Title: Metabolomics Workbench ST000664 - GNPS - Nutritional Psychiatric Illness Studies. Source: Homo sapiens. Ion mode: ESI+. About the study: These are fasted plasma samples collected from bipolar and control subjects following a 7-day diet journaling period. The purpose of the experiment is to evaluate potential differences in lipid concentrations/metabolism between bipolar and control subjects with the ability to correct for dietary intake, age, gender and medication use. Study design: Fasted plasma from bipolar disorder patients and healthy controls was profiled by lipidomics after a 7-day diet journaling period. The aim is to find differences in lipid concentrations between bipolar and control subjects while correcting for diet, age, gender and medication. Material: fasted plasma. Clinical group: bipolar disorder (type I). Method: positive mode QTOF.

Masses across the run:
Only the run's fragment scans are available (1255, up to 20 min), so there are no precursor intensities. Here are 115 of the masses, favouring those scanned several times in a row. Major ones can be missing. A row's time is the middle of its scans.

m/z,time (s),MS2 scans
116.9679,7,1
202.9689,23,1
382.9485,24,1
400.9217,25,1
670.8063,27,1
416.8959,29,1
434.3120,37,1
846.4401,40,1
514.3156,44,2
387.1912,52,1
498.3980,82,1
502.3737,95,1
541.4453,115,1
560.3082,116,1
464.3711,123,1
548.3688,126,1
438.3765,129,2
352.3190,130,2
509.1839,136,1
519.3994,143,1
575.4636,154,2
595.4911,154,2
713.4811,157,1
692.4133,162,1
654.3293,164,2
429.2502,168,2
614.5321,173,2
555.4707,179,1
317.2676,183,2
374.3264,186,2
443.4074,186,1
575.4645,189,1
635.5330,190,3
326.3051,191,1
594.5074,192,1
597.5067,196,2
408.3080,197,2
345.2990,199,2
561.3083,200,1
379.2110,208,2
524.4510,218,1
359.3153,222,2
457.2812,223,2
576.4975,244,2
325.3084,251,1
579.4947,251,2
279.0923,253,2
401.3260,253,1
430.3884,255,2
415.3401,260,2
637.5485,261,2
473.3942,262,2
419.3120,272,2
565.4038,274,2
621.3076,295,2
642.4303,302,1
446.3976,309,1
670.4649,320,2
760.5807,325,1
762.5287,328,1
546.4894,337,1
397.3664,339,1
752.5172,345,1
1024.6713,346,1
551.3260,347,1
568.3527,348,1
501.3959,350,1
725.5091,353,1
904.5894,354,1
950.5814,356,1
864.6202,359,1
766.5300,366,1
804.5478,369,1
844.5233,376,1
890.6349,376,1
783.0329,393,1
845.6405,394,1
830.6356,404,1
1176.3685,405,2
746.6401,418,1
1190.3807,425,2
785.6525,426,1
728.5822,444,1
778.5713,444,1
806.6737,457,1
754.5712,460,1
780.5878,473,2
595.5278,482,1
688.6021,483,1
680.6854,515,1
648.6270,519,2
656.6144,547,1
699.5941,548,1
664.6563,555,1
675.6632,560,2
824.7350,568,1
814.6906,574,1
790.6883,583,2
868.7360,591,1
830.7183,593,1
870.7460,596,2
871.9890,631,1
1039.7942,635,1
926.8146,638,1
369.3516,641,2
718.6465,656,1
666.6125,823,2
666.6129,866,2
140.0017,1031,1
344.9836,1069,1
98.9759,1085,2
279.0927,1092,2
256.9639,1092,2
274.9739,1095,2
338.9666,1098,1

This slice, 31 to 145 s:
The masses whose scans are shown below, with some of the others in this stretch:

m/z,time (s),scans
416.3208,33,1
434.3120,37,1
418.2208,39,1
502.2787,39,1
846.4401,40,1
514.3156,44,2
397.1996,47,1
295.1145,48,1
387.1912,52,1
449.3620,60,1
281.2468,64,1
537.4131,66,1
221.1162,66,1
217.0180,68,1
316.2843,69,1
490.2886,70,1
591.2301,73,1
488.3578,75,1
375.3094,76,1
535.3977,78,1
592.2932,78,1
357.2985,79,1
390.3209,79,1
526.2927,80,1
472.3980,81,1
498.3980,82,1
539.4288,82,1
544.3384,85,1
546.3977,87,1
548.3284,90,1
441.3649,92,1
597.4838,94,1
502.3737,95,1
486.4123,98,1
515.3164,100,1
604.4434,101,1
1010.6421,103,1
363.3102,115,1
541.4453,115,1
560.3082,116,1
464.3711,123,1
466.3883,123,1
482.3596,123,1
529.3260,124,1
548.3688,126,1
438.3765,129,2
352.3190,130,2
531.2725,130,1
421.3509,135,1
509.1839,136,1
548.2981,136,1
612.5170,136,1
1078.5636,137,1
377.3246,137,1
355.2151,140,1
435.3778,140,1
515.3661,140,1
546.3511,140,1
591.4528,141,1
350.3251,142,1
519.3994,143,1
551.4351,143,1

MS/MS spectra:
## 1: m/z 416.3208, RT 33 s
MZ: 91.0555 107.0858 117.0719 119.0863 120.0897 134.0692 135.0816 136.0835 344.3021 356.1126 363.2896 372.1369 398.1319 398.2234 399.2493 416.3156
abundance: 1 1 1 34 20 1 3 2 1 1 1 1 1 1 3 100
Low-mass fragments fit 135.0816 C9H11O+, 119.0863 C9H11+.

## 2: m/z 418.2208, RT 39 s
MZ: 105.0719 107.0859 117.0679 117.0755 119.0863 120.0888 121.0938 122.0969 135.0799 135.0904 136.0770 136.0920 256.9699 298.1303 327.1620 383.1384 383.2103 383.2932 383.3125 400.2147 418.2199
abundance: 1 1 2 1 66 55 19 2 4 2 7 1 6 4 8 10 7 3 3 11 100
Low-mass fragments fit 136.0770 C8H10NO+, 119.0863 C9H11+.

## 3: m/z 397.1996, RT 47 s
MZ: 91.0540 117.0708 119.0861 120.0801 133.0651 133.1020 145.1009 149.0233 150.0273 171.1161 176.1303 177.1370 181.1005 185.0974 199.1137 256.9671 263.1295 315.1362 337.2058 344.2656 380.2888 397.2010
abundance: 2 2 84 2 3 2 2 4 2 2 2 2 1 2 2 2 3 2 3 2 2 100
The ion is C24H29O5+. Estimated probability 0.96.
Chance of each structure for C24H30O6 [M+H-H2O]+: Dimethyldibenzylidene sorbitol, Cc1ccc(C2OC3COC(c4ccc(C)c(C)c4)OC3C(C(O)CO)O2)cc1C 0.21; Cc1ccc(C)c(C2OC3COC(c4cc(C)ccc4C)OC3C(C(O)CO)O2)c1 0.07; other 0.72
Annotated peaks: m/z 119.0861 C9H11+; m/z 149.0233 C8H5O3+; m/z 397.2010 precursor

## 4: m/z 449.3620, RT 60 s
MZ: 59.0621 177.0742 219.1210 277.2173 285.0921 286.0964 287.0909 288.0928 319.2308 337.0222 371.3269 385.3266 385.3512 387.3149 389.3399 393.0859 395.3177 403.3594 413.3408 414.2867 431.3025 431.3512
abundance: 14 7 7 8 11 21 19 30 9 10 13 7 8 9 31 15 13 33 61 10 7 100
The ion is C28H49O4+. Estimated probability 0.95.
Annotated peaks: m/z 277.2173 C18H29O2+ loss of C10H20O2; m/z 395.3177 C24H43O4+ loss of C4H6; m/z 403.3594 C27H47O2+ loss of CH2O2; m/z 413.3408 C28H45O2+ loss of 2 H2O; m/z 431.3512 C28H47O3+ loss of H2O

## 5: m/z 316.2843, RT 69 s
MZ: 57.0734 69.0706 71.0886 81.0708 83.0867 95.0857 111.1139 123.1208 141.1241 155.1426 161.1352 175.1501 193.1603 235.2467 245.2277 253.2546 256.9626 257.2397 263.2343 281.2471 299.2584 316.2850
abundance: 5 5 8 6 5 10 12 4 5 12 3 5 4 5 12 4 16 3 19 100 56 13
Likely formula C18H34O3 ([M+NH4]+, ion C18H38NO3+). Estimated probability 0.96. Likely class: Fatty Acyls.
Chance of each structure for C18H34O3 [M+NH4]+: 10-Oxooctadecanoic acid, CCCCCCCCC(=O)CCCCCCCCC(=O)O 0.19; FA 18:1+1O, CCCCCCCCC1OC1CCCCCCCC(=O)O 0.13; 9-Oxooctadecanoic acid, CCCCCCCCCC(=O)CCCCCCCC(=O)O 0.10; 8-oxo-octadecanoic acid, CCCCCCCCCCC(=O)CCCCCCC(=O)O 0.03; 12-Oxooctadecanoic acid, CCCCCCC(=O)CCCCCCCCCCC(=O)O 0.03; other 0.52
Annotated peaks: m/z 69.0706 C5H9+; m/z 81.0708 C6H9+; m/z 83.0867 C6H11+; m/z 95.0857 C7H11+; m/z 155.1426 C10H19O+ loss of C8H19NO2; m/z 245.2277 C18H29+; m/z 253.2546 C17H33O+ loss of CH5NO2; m/z 281.2471 C18H33O2+ loss of H2O + NH3; m/z 299.2584 C18H35O3+ loss of NH3; m/z 316.2850 precursor

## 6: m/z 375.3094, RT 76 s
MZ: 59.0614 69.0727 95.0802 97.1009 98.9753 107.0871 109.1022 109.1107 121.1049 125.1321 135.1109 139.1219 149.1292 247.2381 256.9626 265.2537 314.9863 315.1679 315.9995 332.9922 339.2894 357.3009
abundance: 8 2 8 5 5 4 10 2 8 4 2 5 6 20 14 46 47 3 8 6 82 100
The ion is C21H43O5+. Another ion of the same compound would help confirm this. Estimated probability 0.92.
Annotated peaks: m/z 97.1009 C7H13+; m/z 109.1022 C8H13+; m/z 265.2537 C18H33O+; m/z 339.2894 C21H39O3+ loss of 2 H2O; m/z 357.3009 C21H41O4+ loss of H2O

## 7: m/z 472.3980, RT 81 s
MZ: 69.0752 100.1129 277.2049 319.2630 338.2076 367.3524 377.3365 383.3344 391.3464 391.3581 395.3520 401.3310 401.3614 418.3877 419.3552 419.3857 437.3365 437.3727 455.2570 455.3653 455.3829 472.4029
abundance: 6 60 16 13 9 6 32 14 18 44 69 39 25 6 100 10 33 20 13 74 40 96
The ion is C27H54NO5+. Estimated probability 0.97.
Annotated peaks: m/z 383.3344 C27H43O+; m/z 391.3464 C25H45NO2+•; m/z 391.3581 C26H47O2+; m/z 395.3520 C25H47O3+ loss of C2H7NO2; m/z 401.3614 C24H49O4+ loss of C3H5NO; m/z 418.3877 C24H52NO4+ loss of C3H2O; m/z 419.3552 C27H47O3+ loss of 2 H2O + NH3; m/z 472.4029 precursor

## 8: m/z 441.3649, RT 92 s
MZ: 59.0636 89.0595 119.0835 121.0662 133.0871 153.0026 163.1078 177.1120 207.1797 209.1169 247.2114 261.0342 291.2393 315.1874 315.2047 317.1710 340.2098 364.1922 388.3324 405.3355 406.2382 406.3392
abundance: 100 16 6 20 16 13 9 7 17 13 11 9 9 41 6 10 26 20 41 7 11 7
Low-mass fragments fit 163.1078 C6H15N2O3+, 133.0871 C6H13O3+, 121.0662 C8H9O+, 89.0595 C4H9O2+.

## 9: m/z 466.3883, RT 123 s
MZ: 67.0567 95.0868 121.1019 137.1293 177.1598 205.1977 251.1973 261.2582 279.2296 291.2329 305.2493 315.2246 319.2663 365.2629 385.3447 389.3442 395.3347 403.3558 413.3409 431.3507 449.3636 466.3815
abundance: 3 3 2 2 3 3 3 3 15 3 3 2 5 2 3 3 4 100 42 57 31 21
The ion is C28H52NO4+. Estimated probability 1.00.
Annotated peaks: m/z 319.2663 C21H35O2+ loss of C7H17NO2; m/z 403.3558 C27H47O2+ loss of CH5NO2; m/z 413.3409 C28H45O2+ loss of 2 H2O + NH3; m/z 431.3507 C28H47O3+ loss of H2O + NH3; m/z 449.3636 C28H49O4+ loss of NH3

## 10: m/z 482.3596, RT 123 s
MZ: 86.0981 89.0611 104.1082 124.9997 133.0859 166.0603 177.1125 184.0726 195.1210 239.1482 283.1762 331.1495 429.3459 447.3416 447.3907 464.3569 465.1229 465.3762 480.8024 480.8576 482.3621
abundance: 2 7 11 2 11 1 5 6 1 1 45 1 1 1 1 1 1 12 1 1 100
Best ion formula, uncertain: C24H53NO6P+.

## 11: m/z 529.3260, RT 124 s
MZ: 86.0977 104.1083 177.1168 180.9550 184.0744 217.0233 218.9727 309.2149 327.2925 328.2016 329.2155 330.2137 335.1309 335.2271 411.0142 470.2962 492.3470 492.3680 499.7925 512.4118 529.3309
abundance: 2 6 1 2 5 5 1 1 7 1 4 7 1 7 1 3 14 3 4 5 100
Low-mass fragments fit 104.1083 C5H14NO+, 86.0977 C5H12N+.

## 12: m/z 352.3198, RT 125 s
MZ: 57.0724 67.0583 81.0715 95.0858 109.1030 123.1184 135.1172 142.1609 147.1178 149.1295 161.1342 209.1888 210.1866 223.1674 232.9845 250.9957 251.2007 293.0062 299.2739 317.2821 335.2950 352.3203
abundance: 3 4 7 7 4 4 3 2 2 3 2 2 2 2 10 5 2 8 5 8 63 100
Best ion formula, uncertain: C22H42NO2+. This scan alone may not settle the call. Estimated probability 0.89.
Annotated peaks: m/z 95.0858 C7H11+; m/z 135.1172 C10H15+; m/z 299.2739 C22H35+ loss of 2 H2O + NH3; m/z 335.2950 C22H39O2+ loss of NH3; m/z 352.3203 precursor

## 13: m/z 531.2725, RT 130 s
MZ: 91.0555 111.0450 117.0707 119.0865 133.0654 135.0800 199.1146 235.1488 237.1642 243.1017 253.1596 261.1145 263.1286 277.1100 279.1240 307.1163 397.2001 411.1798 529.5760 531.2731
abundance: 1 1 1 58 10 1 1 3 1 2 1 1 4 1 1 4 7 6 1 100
Best ion formula, uncertain: C33H39O6+. Another ion of the same compound would help confirm this. Estimated probability 0.66.
Annotated peaks: m/z 119.0865 C9H11+; m/z 133.0654 C9H9O+; m/z 235.1488 C18H19+; m/z 263.1286 C15H19O4+; m/z 397.2001 C24H29O5+ loss of C9H10O; m/z 411.1798 C24H27O6+ loss of C9H12; m/z 531.2731 precursor

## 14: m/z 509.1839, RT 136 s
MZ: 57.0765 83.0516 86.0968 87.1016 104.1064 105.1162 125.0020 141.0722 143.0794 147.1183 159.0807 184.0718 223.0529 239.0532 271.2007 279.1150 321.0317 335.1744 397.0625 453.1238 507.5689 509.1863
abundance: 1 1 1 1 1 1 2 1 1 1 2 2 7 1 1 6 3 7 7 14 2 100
Mass differences fit C4H8 to 453.1238. Low-mass fragments fit 147.1183 C11H15+, 104.1064 C5H14NO+, 86.0968 C5H12N+.

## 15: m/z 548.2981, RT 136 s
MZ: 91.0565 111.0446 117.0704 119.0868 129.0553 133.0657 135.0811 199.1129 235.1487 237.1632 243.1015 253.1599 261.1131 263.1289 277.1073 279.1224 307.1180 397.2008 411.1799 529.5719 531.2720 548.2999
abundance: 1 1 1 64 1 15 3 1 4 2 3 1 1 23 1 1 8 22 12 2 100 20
Likely formula C33H38O6 ([M+NH4]+, ion C33H42NO6+). Estimated probability 0.90.
Annotated peaks: m/z 119.0868 C9H11+; m/z 133.0657 C9H9O+; m/z 235.1487 C18H19+; m/z 263.1289 C15H19O4+; m/z 307.1180 C16H19O6+; m/z 397.2008 C24H29O5+ loss of C9H13NO; m/z 411.1799 C24H27O6+ loss of C9H15N; m/z 548.2999 precursor

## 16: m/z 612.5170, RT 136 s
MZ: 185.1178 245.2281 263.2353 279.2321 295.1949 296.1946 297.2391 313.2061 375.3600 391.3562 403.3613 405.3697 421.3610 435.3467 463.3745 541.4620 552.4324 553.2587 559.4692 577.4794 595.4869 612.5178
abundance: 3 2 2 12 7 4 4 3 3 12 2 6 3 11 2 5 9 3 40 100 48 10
Best ion formula, uncertain: C36H70NO6+. Another ion of the same compound would help confirm this.

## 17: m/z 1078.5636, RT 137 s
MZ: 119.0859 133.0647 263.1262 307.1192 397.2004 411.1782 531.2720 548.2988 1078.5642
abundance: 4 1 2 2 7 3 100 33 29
Appears at about the same time as scan 15, and the two masses fit one molecule, C33H38O6, as [M+NH4]+ there and [2M+NH4]+ here. That would make the ion C66H80NO12+.

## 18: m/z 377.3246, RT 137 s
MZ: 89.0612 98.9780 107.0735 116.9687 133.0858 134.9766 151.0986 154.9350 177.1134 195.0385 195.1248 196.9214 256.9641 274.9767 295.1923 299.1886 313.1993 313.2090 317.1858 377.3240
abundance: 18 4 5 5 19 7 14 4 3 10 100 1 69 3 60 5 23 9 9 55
Best ion formula, uncertain: C21H45O5+.

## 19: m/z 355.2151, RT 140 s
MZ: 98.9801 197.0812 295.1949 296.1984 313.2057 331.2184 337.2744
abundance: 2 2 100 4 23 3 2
Mass differences fit C2H2O to 313.2057, C2H4O2 to 295.1949. Ranked ion formulas (unconfirmed): C17H31N4O2S+, score 0.08.

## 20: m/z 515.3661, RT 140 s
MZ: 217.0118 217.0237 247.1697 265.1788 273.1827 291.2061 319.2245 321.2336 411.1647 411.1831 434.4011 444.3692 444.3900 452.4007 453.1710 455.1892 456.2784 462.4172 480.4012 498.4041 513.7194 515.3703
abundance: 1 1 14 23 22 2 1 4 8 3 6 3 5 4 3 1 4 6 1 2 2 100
Best ion formula, uncertain: C30H52NaO5+. This scan alone may not settle the call. Estimated probability 0.63.
Annotated peaks: m/z 247.1697 C16H23O2+; m/z 273.1827 C16H26NaO2+; m/z 319.2245 C18H32NaO3+ loss of C12H20O2; m/z 515.3703 precursor

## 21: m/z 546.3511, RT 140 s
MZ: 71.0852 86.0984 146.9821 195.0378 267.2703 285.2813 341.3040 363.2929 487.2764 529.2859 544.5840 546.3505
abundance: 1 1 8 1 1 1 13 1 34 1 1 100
Likely the lipid LPC 18:0 (C26H54NO7P, [M+Na]+).

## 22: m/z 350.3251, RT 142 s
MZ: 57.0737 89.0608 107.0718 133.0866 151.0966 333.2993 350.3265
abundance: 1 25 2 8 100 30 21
Tentatively 2-[2-(2-tridecoxyethoxy)ethoxy]ethanol, CCCCCCCCCCCCCOCCOCCOCCO or a related isomer (C19H40O4, [M+NH4]+). Estimated probability 0.51. Likely class: Organooxygen compounds.
Annotated peaks: m/z 151.0966 C6H15O4+ loss of C13H29N; m/z 333.2993 C19H41O4+ loss of NH3; m/z 350.3265 precursor

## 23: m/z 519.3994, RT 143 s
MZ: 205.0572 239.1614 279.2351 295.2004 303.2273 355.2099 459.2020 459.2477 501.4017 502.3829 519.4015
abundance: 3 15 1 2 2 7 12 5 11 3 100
Best ion formula, uncertain: C30H56NaO5+. Another ion of the same compound would help confirm this.

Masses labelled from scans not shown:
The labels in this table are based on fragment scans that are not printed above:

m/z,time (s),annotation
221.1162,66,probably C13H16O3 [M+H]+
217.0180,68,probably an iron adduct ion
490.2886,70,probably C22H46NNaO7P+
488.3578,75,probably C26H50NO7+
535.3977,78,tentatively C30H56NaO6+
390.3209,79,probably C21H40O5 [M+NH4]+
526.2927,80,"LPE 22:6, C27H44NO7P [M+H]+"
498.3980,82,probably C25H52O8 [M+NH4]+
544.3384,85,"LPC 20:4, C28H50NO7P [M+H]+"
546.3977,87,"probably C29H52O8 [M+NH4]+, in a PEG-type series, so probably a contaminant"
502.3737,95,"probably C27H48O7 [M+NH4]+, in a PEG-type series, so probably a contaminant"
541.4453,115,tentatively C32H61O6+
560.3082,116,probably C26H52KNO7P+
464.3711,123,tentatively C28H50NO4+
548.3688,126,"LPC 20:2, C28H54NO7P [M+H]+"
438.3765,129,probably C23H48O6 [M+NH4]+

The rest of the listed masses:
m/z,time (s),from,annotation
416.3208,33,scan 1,not assigned
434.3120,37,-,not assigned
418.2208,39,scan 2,not assigned
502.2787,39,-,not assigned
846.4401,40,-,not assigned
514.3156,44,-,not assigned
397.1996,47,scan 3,C24H29O5+
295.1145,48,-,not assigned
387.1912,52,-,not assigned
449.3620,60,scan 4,C28H49O4+
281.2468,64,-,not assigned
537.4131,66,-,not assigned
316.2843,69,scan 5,probably C18H34O3 [M+NH4]+
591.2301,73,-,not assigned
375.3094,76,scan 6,probably C21H43O5+
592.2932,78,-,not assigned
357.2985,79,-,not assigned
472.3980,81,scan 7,C27H54NO5+
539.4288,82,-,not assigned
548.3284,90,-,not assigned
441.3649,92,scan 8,not assigned
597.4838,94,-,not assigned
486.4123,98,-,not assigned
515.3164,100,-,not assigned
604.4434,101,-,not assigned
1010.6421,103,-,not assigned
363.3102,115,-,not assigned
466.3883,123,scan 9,C28H52NO4+
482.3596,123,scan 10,tentatively C24H53NO6P+
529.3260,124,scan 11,not assigned
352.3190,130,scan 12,tentatively C22H42NO2+
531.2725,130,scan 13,tentatively C33H39O6+
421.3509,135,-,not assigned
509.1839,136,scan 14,not assigned
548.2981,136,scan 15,probably C33H38O6 [M+NH4]+
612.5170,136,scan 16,tentatively C36H70NO6+
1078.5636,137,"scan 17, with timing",probably [2M+NH4]+ of the molecule that gives 548.2981 (C33H38O6)
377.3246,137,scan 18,tentatively C21H45O5+
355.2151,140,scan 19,not assigned
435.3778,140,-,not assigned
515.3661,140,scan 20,tentatively C30H52NaO5+
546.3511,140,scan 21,"likely LPC 18:0, C26H54NO7P [M+Na]+"
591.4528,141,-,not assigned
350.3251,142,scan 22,"tentatively 2-[2-(2-tridecoxyethoxy)ethoxy]ethanol or an isomer, C19H40O4 [M+NH4]+, usually a lab contaminant"
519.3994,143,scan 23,tentatively C30H56NaO5+
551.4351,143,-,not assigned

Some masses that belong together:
- At 136 s, 2 masses probably come from one molecule, C33H38O6: 548.2981 [M+NH4]+ and 1078.5636 [2M+NH4]+.